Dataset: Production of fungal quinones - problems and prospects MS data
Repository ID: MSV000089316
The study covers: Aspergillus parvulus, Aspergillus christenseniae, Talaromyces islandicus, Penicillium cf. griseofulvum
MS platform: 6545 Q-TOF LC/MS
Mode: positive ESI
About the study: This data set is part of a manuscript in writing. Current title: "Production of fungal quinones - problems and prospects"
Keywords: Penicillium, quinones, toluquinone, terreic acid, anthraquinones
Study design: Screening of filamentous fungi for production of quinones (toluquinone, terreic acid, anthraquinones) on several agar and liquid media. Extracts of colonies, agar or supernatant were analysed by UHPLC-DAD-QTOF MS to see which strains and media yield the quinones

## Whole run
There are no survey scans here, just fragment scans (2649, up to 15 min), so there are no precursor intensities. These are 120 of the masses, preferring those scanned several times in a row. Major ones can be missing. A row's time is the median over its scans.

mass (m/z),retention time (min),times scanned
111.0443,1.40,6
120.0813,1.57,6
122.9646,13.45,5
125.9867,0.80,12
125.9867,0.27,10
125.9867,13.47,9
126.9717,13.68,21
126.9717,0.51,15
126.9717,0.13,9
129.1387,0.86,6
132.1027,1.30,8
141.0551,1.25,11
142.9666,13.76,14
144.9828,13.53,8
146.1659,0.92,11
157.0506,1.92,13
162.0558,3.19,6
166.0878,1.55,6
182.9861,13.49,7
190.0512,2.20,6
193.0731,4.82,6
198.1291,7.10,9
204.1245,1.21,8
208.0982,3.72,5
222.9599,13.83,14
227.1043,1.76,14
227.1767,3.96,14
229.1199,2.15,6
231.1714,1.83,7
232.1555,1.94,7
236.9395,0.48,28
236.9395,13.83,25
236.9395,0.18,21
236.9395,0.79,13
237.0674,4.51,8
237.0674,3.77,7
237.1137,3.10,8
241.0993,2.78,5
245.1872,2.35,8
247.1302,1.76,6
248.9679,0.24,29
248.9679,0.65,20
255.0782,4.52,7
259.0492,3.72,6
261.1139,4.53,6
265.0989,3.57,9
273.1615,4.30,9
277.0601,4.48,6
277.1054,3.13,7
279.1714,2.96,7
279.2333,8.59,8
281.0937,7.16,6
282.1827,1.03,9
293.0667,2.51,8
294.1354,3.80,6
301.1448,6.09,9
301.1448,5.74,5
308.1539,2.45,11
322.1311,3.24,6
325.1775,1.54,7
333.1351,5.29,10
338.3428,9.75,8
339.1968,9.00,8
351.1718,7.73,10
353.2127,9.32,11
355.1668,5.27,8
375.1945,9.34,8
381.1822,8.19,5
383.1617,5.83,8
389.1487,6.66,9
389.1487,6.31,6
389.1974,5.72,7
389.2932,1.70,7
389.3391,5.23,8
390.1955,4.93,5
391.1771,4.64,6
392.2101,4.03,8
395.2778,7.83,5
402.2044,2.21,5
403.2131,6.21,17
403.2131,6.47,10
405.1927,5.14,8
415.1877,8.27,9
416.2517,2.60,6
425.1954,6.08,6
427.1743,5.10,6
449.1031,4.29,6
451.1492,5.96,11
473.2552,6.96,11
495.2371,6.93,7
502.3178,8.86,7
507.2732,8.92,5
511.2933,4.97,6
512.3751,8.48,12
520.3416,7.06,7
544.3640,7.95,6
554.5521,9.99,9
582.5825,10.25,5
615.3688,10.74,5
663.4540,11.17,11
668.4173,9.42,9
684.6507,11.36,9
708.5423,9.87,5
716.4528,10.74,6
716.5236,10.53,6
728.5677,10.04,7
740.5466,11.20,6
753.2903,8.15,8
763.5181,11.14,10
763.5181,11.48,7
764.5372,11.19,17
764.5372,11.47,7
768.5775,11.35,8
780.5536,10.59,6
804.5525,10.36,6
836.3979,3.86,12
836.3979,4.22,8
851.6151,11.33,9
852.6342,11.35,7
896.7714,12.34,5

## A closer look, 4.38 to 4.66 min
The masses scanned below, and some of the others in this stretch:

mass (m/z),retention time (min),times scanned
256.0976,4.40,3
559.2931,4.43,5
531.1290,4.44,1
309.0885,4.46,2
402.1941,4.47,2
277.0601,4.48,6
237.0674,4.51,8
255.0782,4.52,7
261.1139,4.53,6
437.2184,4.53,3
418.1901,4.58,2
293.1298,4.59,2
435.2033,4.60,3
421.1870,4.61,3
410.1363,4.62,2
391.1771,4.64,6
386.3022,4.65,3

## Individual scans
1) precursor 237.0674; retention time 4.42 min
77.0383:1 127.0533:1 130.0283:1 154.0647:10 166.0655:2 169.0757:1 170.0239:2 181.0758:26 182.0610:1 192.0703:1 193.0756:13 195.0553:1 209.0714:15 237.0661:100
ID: The ion is C14H9N2O2+. (p = 1.00).
Assigned peaks: 127.0533 = C10H7+ | 154.0647 = C11H8N+ | 166.0655 = C12H8N+ | 181.0758 = C12H9N2+ | 193.0756 = C13H9N2+ | 195.0553 = C12H7N2O+ | 209.0714 = C13H9N2O+ | 237.0661 = C14H9N2O2+ precursor

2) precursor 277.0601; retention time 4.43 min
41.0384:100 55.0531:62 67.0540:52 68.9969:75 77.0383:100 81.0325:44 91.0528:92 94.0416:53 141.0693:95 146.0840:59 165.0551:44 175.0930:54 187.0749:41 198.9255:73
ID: The ion is C14H10N2NaO3+. This ion alone may not settle the call.

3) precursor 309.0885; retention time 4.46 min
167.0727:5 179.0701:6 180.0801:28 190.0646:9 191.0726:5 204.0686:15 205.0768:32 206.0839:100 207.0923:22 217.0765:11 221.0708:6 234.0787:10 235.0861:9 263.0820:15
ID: Likely formula C17H12N2O4 ([M+H]+, ion C17H13N2O4+). (p = 0.99).
Assigned peaks: 180.0801 = C13H10N+ | 190.0646 = C14H8N+ | 204.0686 = C14H8N2+• | 205.0768 = C14H9N2+ | 206.0839 = C14H10N2+• | 207.0923 = C14H11N2+ | 217.0765 = C15H9N2+ | 221.0708 = C14H9N2O+ | 234.0787 = C15H10N2O+• | 235.0861 = C15H11N2O+ | 263.0820 = C16H11N2O2+
Possible structures for C17H12N2O4 [M+H]+ (probability): 0.47 Flazin, O=C(O)c1cc2c([nH]c3ccccc32)c(-c2ccc(CO)o2)n1 | 0.08 O=C1c2ccncc2-c2[nH]c(=O)c3cc(CO)c(CO)cc3c21 | 0.07 O=C1c2ncccc2-c2[nH]c(=O)c3cc(CO)c(CO)cc3c21 | 0.06 O=C1c2cnccc2-c2[nH]c(=O)c3cc(CO)c(CO)cc3c21 | 0.03 Cc1c(C(=O)O)cc2n(c1=O)C(O)c1cc3ccccc3nc1-2 (in silico) | 0.29 not listed

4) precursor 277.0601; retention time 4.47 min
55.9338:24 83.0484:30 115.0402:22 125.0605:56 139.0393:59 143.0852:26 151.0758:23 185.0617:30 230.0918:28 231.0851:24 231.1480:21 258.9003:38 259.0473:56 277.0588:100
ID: The ion is C14H10N2NaO3+. This ion alone may not settle the call.

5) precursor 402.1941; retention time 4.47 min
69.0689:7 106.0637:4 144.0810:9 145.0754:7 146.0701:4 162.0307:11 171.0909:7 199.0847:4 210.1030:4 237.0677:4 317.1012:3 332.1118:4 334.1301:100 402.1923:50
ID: Likely formula C23H23N5O2 ([M+H]+, ion C23H24N5O2+). (p = 0.90).
Assigned peaks: 69.0689 = C5H9+ | 144.0810 = C10H10N+ | 145.0754 = C9H9N2+ | 171.0909 = C11H11N2+ | 210.1030 = C13H12N3+ | 332.1118 = C18H14N5O2+ | 334.1301 = C18H16N5O2+ | 402.1923 = C23H24N5O2+ precursor
Possible structures for C23H23N5O2 [M+H]+ (probability): 0.06 C=CC(C)(C)n1cnc(C=C2NC(=O)C3Cc4c([nH]c5ccccc45)CN3C2=O)c1 (in silico) | 0.05 C=CC(C)(C)C12C=c3c(O)nc(=Cc4cnc[nH]4)c(=O)n3C1N(C)c1ccccc12 (in silico) | 0.89 not listed

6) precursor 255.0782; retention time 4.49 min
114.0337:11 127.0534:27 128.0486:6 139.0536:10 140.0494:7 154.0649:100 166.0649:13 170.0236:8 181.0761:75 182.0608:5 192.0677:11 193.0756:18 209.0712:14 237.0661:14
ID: Likely formula C14H10N2O3 ([M+H]+, ion C14H11N2O3+). (p = 0.98).
Assigned peaks: 127.0534 = C10H7+ | 128.0486 = C9H6N+ | 139.0536 = C11H7+ | 140.0494 = C10H6N+ | 154.0649 = C11H8N+ | 166.0649 = C12H8N+ | 181.0761 = C12H9N2+ | 192.0677 = C13H8N2+• | 193.0756 = C13H9N2+ | 209.0712 = C13H9N2O+ | 237.0661 = C14H9N2O2+
Possible structures for C14H10N2O3 [M+H]+ (probability): 0.16 4-oxo-7-pyrrol-1-yl-1H-quinoline-3-carboxylic acid, O=C(O)c1c[nH]c2cc(-n3cccc3)ccc2c1=O | 0.13 4-oxo-2-(1H-pyrrol-2-yl)-3H-quinoline-3-carboxylic acid, O=C(O)C1C(=O)c2ccccc2N=C1c1ccc[nH]1 | 0.05 1-oxo-4-(1H-pyrrol-2-yl)-2H-isoquinoline-3-carboxylic acid, O=C(O)c1[nH]c(=O)c2ccccc2c1-c1ccc[nH]1 | 0.04 2-oxo-7-pyrrol-1-yl-1H-quinoline-3-carboxylic acid, O=C(O)c1cc2ccc(-n3cccc3)cc2[nH]c1=O | 0.03 O=C1Nc2ccccc2C1=Cc1cc(C(=O)O)c[nH]1 | 0.59 not listed

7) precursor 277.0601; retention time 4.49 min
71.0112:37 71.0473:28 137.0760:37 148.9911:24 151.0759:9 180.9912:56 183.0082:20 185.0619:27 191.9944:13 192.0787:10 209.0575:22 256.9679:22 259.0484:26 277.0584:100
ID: Appears at about the same time as scan 6, and the two masses fit one molecule, C14H10N2O3, as [M+H]+ there and [M+Na]+ here. So this ion is probably C14H10N2NaO3+.

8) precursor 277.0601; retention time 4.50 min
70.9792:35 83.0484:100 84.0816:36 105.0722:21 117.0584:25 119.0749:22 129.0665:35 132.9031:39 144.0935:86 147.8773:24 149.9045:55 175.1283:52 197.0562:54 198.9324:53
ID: Comes out with scan 6, and together they fit one molecule, C14H10N2O3, as [M+H]+ there and [M+Na]+ here. The ion is then C14H10N2NaO3+.

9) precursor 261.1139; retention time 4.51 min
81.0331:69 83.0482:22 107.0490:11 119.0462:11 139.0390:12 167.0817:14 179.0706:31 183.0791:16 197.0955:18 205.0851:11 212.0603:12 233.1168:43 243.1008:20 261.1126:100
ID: The ion is C15H17O4+. (p = 0.99).
Assigned peaks: 81.0331 = C5H5O+ | 83.0482 = C5H7O+ | 107.0490 = C7H7O+ | 139.0390 = C7H7O3+ | 179.0706 = C10H11O3+ | 183.0791 = C13H11O+ | 197.0955 = C14H13O+ | 205.0851 = C12H13O3+ | 233.1168 = C14H17O3+ | 243.1008 = C15H15O3+ | 261.1126 = C15H17O4+ precursor

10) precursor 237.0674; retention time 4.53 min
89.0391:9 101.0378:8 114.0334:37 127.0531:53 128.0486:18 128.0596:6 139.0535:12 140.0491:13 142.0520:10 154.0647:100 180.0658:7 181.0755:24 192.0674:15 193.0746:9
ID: Appears at about the same time as scan 6, and the two masses fit one molecule, C14H10N2O3, as [M+H]+ there and [M+H-H2O]+ here. So this ion is probably C14H9N2O2+.
Assigned peaks: 89.0391 = C7H5+ | 101.0378 = C8H5+ | 127.0531 = C10H7+ | 128.0486 = C9H6N+ | 139.0535 = C11H7+ | 140.0491 = C10H6N+ | 142.0520 = C9H6N2+• | 154.0647 = C11H8N+ | 181.0755 = C12H9N2+ | 192.0674 = C13H8N2+• | 193.0746 = C13H9N2+
Possible structures for C14H8N2O2 [M+H]+ (probability): 0.19 indazolo[2,3-a][3,1]benzoxazin-5-one, O=c1oc2c3ccccc3nn2c2ccccc12 | 0.15 Quinolactacide, O=C1c2c([nH]c3ccccc3c2=O)-c2cccn21 | 0.66 not listed

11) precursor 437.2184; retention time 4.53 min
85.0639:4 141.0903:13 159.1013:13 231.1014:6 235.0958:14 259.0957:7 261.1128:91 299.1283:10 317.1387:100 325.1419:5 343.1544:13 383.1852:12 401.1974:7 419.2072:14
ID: Likely formula C23H32O8 ([M+H]+, ion C23H33O8+). (p = 0.77).
Assigned peaks: 85.0639 = C5H9O+ | 141.0903 = C8H13O2+ | 159.1013 = C8H15O3+ | 231.1014 = C14H15O3+ | 235.0958 = C13H15O4+ | 259.0957 = C15H15O4+ | 261.1128 = C15H17O4+ | 317.1387 = C18H21O5+ | 325.1419 = C20H21O4+ | 343.1544 = C20H23O5+ | 383.1852 = C23H27O5+ | 401.1974 = C23H29O6+ | 419.2072 = C23H31O7+

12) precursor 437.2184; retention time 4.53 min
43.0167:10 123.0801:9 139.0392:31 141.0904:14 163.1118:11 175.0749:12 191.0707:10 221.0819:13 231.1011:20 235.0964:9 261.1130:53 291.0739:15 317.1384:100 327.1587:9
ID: Likely formula C23H32O8 ([M+H]+, ion C23H33O8+). A better scan would help confirm this. (p = 0.73).
Assigned peaks: 43.0167 = C2H3O+ | 123.0801 = C8H11O+ | 139.0392 = C7H7O3+ | 141.0904 = C8H13O2+ | 163.1118 = C11H15O+ | 175.0749 = C11H11O2+ | 191.0707 = C11H11O3+ | 231.1011 = C14H15O3+ | 235.0964 = C13H15O4+ | 261.1130 = C15H17O4+ | 317.1384 = C18H21O5+ | 327.1587 = C20H23O4+

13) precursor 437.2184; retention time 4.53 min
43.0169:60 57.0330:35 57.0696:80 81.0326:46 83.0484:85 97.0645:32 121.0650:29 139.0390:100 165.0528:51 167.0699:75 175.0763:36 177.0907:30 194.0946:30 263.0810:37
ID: Likely formula C23H32O8 ([M+H]+, ion C23H33O8+). A better scan would help confirm this. (p = 0.73).
Assigned peaks: 43.0169 = C2H3O+ | 57.0330 = C3H5O+ | 57.0696 = C4H9+ | 81.0326 = C5H5O+ | 83.0484 = C5H7O+ | 97.0645 = C6H9O+ | 121.0650 = C8H9O+ | 139.0390 = C7H7O3+ | 167.0699 = C9H11O3+ | 177.0907 = C11H13O2+ | 194.0946 = C11H14O3+•

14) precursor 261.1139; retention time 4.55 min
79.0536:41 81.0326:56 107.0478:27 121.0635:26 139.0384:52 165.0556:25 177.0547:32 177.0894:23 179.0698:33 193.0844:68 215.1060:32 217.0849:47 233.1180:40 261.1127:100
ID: The ion is C15H17O4+. (p = 0.99).
Assigned peaks: 79.0536 = C6H7+ | 81.0326 = C5H5O+ | 107.0478 = C7H7O+ | 121.0635 = C8H9O+ | 139.0384 = C7H7O3+ | 177.0547 = C10H9O3+ | 177.0894 = C11H13O2+ | 179.0698 = C10H11O3+ | 193.0844 = C11H13O3+ | 215.1060 = C14H15O2+ | 217.0849 = C13H13O3+ | 233.1180 = C14H17O3+ | 261.1127 = C15H17O4+ precursor

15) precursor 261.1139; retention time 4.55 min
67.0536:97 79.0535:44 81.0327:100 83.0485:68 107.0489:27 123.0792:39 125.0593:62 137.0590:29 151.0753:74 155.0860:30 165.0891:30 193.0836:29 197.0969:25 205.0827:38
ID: Likely formula C15H16O4 ([M+H]+, ion C15H17O4+). (p = 0.82).
Assigned peaks: 67.0536 = C5H7+ | 79.0535 = C6H7+ | 81.0327 = C5H5O+ | 83.0485 = C5H7O+ | 107.0489 = C7H7O+ | 123.0792 = C8H11O+ | 125.0593 = C7H9O2+ | 137.0590 = C8H9O2+ | 151.0753 = C9H11O2+ | 155.0860 = C12H11+ | 197.0969 = C14H13O+
Possible structures for C15H16O4 [M+H]+ (probability): 0.18 Citreopyrone D, COc1cc(=O)oc(C=CC=CC=CC(C)=O)c1C | 0.82 not listed

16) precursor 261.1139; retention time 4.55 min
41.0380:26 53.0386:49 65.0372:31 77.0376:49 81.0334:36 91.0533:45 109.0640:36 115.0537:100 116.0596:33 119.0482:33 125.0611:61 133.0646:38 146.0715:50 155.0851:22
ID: Precursor loses C6H10O4 to 115.0537. Small ions: 155.0851 C12H11+, 115.0537 C9H7+, 91.0533 C7H7+, 53.0386 C4H5+, 41.0380 C3H5+. No confident formula. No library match.

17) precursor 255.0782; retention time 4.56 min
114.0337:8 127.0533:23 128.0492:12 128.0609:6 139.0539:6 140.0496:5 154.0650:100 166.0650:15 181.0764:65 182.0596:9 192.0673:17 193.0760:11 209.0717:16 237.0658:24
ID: Likely formula C14H10N2O3 ([M+H]+, ion C14H11N2O3+). (p = 0.97).
Assigned peaks: 127.0533 = C10H7+ | 128.0492 = C9H6N+ | 139.0539 = C11H7+ | 140.0496 = C10H6N+ | 154.0650 = C11H8N+ | 166.0650 = C12H8N+ | 181.0764 = C12H9N2+ | 182.0596 = C12H8NO+ | 192.0673 = C13H8N2+• | 193.0760 = C13H9N2+ | 209.0717 = C13H9N2O+ | 237.0658 = C14H9N2O2+
Possible structures for C14H10N2O3 [M+H]+ (probability): 0.16 4-oxo-7-pyrrol-1-yl-1H-quinoline-3-carboxylic acid, O=C(O)c1c[nH]c2cc(-n3cccc3)ccc2c1=O | 0.13 4-oxo-2-(1H-pyrrol-2-yl)-3H-quinoline-3-carboxylic acid, O=C(O)C1C(=O)c2ccccc2N=C1c1ccc[nH]1 | 0.05 1-oxo-4-(1H-pyrrol-2-yl)-2H-isoquinoline-3-carboxylic acid, O=C(O)c1[nH]c(=O)c2ccccc2c1-c1ccc[nH]1 | 0.04 2-oxo-7-pyrrol-1-yl-1H-quinoline-3-carboxylic acid, O=C(O)c1cc2ccc(-n3cccc3)cc2[nH]c1=O | 0.03 O=C1Nc2ccccc2C1=Cc1cc(C(=O)O)c[nH]1 | 0.59 not listed

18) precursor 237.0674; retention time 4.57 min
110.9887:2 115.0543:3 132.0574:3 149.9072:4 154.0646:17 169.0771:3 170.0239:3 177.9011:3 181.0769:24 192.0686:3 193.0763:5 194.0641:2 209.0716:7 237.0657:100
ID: Comes out with scan 6, and together they fit one molecule, C14H10N2O3, as [M+H]+ there and [M+H-H2O]+ here. That would make the ion C14H9N2O2+.

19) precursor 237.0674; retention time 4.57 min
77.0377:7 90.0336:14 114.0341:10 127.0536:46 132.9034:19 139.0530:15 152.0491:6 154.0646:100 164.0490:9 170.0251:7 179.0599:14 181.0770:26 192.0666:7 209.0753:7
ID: Comes out with scan 6, and together they fit one molecule, C14H10N2O3, as [M+H]+ there and [M+H-H2O]+ here. The ion is then C14H9N2O2+.
Assigned peaks: 77.0377 = C6H5+ | 90.0336 = C6H4N+ | 127.0536 = C10H7+ | 139.0530 = C11H7+ | 152.0491 = C11H6N+ | 154.0646 = C11H8N+ | 179.0599 = C12H7N2+

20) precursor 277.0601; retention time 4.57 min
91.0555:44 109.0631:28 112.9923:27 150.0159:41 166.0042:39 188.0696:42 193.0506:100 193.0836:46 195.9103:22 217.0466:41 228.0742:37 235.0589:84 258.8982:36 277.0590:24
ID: Elutes with scan 6, and the two masses fit one molecule, C14H10N2O3, as [M+H]+ there and [M+Na]+ here. That would make the ion C14H10N2NaO3+.

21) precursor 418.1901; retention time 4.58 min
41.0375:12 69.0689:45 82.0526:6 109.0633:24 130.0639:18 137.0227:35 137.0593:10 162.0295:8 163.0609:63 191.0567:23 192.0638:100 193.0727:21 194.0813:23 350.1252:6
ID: Likely C=CC(C)(C)C12CC3C(=O)NC(=Cc4c[nH]cn4)C(=O)N3C1N(C=O)c1ccccc12 (C23H23N5O3, [M+H]+). (p = 0.74). Likely class: Indoles and derivatives.
Assigned peaks: 41.0375 = C3H5+ | 69.0689 = C5H9+ | 109.0633 = C5H7N3+• | 130.0639 = C9H8N+ | 137.0227 = C7H5O3+ | 137.0593 = C8H9O2+ | 162.0295 = C7H4N3O2+ | 163.0609 = C7H7N4O+ | 191.0567 = C8H7N4O2+ | 194.0813 = C10H12NO3+ | 350.1252 = C18H16N5O3+
Possible structures for C23H23N5O3 [M+H]+ (probability): 0.74 C=CC(C)(C)C12CC3C(=O)NC(=Cc4c[nH]cn4)C(=O)N3C1N(C=O)c1ccccc12 | 0.26 not listed

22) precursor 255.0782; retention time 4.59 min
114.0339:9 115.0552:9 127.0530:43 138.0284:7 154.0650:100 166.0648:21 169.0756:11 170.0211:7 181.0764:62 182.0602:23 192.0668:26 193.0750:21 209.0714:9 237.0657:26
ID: Likely formula C14H10N2O3 ([M+H]+, ion C14H11N2O3+). (p = 0.95).
Assigned peaks: 127.0530 = C10H7+ | 154.0650 = C11H8N+ | 166.0648 = C12H8N+ | 169.0756 = C11H9N2+ | 181.0764 = C12H9N2+ | 182.0602 = C12H8NO+ | 192.0668 = C13H8N2+• | 193.0750 = C13H9N2+ | 209.0714 = C13H9N2O+ | 237.0657 = C14H9N2O2+
Possible structures for C14H10N2O3 [M+H]+ (probability): 0.16 4-oxo-7-pyrrol-1-yl-1H-quinoline-3-carboxylic acid, O=C(O)c1c[nH]c2cc(-n3cccc3)ccc2c1=O | 0.13 4-oxo-2-(1H-pyrrol-2-yl)-3H-quinoline-3-carboxylic acid, O=C(O)C1C(=O)c2ccccc2N=C1c1ccc[nH]1 | 0.05 1-oxo-4-(1H-pyrrol-2-yl)-2H-isoquinoline-3-carboxylic acid, O=C(O)c1[nH]c(=O)c2ccccc2c1-c1ccc[nH]1 | 0.04 2-oxo-7-pyrrol-1-yl-1H-quinoline-3-carboxylic acid, O=C(O)c1cc2ccc(-n3cccc3)cc2[nH]c1=O | 0.03 O=C1Nc2ccccc2C1=Cc1cc(C(=O)O)c[nH]1 | 0.59 not listed

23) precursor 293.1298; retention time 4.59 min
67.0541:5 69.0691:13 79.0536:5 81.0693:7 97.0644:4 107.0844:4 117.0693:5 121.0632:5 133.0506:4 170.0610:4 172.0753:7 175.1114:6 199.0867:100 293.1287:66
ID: Likely formula C18H16N2O2 ([M+H]+, ion C18H17N2O2+). (p = 0.94).
Assigned peaks: 67.0541 = C5H7+ | 69.0691 = C5H9+ | 79.0536 = C6H7+ | 81.0693 = C6H9+ | 97.0644 = C6H9O+ | 117.0693 = C9H9+ | 172.0753 = C11H10NO+ | 199.0867 = C12H11N2O+ | 293.1287 = C18H17N2O2+ precursor
Possible structures for C18H16N2O2 [M+H]+ (probability): 0.39 4-({5-[(4-hydroxyphenyl)methyl]pyrazin-2-yl}methyl)phenol, Oc1ccc(Cc2cnc(Cc3ccc(O)cc3)cn2)cc1 | 0.21 Lentzeacin C, Oc1ccc(Cc2cncc(Cc3ccc(O)cc3)n2)cc1 | 0.40 not listed

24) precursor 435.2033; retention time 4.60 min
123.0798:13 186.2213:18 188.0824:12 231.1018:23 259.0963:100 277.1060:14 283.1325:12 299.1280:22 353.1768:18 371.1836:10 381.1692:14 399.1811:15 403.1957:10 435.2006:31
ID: Likely formula C23H30O8 ([M+H]+, ion C23H31O8+). (p = 0.72).
Assigned peaks: 123.0798 = C8H11O+ | 188.0824 = C12H12O2+• | 231.1018 = C14H15O3+ | 259.0963 = C15H15O4+ | 277.1060 = C15H17O5+ | 283.1325 = C18H19O3+ | 299.1280 = C18H19O4+ | 371.1836 = C22H27O5+ | 381.1692 = C23H25O5+ | 399.1811 = C23H27O6+ | 435.2006 = C23H31O8+ precursor

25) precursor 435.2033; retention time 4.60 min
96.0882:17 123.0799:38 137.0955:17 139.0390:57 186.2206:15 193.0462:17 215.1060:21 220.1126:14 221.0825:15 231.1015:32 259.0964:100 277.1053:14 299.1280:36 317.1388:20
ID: Small ions: 139.0390 C7H7O3+. No confident formula. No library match.

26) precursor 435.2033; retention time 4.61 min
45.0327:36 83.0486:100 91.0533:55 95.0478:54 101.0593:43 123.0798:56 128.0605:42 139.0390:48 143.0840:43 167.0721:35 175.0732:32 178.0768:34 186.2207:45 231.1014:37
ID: Best ion formula, uncertain: C23H31O8+. (p = 0.78).
Assigned peaks: 45.0327 = C2H5O+ | 83.0486 = C5H7O+ | 91.0533 = C7H7+ | 95.0478 = C6H7O+ | 101.0593 = C5H9O2+ | 123.0798 = C8H11O+ | 139.0390 = C7H7O3+ | 178.0768 = C14H10+• | 231.1014 = C14H15O3+

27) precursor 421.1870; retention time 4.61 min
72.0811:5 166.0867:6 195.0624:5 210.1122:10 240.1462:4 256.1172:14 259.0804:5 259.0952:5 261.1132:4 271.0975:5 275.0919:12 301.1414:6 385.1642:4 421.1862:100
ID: Best ion formula, uncertain: C22H29O8+. A better scan would help confirm this.

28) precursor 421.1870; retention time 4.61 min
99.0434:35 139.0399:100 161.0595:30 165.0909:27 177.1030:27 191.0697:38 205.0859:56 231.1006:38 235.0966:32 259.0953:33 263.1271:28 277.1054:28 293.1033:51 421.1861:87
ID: Best ion formula, uncertain: C22H29O8+. (p = 0.57).
Assigned peaks: 99.0434 = C5H7O2+ | 161.0595 = C10H9O2+ | 165.0909 = C10H13O2+ | 191.0697 = C11H11O3+ | 205.0859 = C12H13O3+ | 231.1006 = C14H15O3+ | 235.0966 = C13H15O4+ | 259.0953 = C15H15O4+ | 263.1271 = C15H19O4+ | 277.1054 = C15H17O5+ | 421.1861 = C22H29O8+ precursor

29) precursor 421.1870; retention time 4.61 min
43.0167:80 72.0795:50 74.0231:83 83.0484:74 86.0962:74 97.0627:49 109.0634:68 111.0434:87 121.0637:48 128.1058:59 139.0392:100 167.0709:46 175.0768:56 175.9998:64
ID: Small ions: 139.0392 C7H7O3+, 86.0962 C5H12N+, 74.0231 C2H4NO2+, 72.0795 C4H10N+, 43.0167 C2H3O+. No confident formula. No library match.

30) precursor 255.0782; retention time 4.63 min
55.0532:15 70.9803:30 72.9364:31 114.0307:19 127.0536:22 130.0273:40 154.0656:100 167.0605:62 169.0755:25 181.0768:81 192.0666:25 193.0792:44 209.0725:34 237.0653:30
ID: Likely formula C14H10N2O3 ([M+H]+, ion C14H11N2O3+). (p = 0.98).
Assigned peaks: 127.0536 = C10H7+ | 154.0656 = C11H8N+ | 167.0605 = C11H7N2+ | 169.0755 = C11H9N2+ | 192.0666 = C13H8N2+• | 237.0653 = C14H9N2O2+
Possible structures for C14H10N2O3 [M+H]+ (probability): 0.15 1-oxo-4-(1H-pyrrol-2-yl)-2H-isoquinoline-3-carboxylic acid, O=C(O)c1[nH]c(=O)c2ccccc2c1-c1ccc[nH]1 | 0.11 O=C1OC(CO)c2c1ncc1[nH]c3ccccc3c21 | 0.74 not listed

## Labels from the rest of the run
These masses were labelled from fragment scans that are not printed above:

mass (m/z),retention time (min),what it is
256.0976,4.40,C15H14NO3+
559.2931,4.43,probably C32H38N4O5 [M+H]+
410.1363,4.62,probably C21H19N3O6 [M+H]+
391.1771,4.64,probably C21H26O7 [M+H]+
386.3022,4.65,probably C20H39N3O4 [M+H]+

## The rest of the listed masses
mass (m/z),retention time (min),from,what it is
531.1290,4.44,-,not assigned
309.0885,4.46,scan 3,probably C17H12N2O4 [M+H]+
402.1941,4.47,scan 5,probably C23H23N5O2 [M+H]+
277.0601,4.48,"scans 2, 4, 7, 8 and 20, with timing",probably [M+Na]+ of the molecule that gives 255.0782 (C14H10N2O3)
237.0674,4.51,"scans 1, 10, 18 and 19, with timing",probably [M+H-H2O]+ of the molecule that gives 255.0782 (C14H10N2O3)
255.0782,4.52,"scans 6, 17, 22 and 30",probably C14H10N2O3 [M+H]+
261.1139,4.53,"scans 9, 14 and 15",probably C15H16O4 [M+H]+
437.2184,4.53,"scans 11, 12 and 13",probably C23H32O8 [M+H]+
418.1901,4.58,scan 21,"likely C=CC(C)(C)C12CC3C(=O)NC(=Cc4c[nH]cn4)C(=O)N3C1N(C=O)c1ccccc12, C23H23N5O3 [M+H]+"
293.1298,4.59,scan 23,probably C18H16N2O2 [M+H]+
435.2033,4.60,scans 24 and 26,probably C23H30O8 [M+H]+
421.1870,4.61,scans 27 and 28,tentatively C22H29O8+

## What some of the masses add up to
- At 4.52 min, 3 masses probably come from one molecule, C14H10N2O3: 255.0782 [M+H]+, 277.0601 [M+Na]+ and 237.0674 [M+H-H2O]+.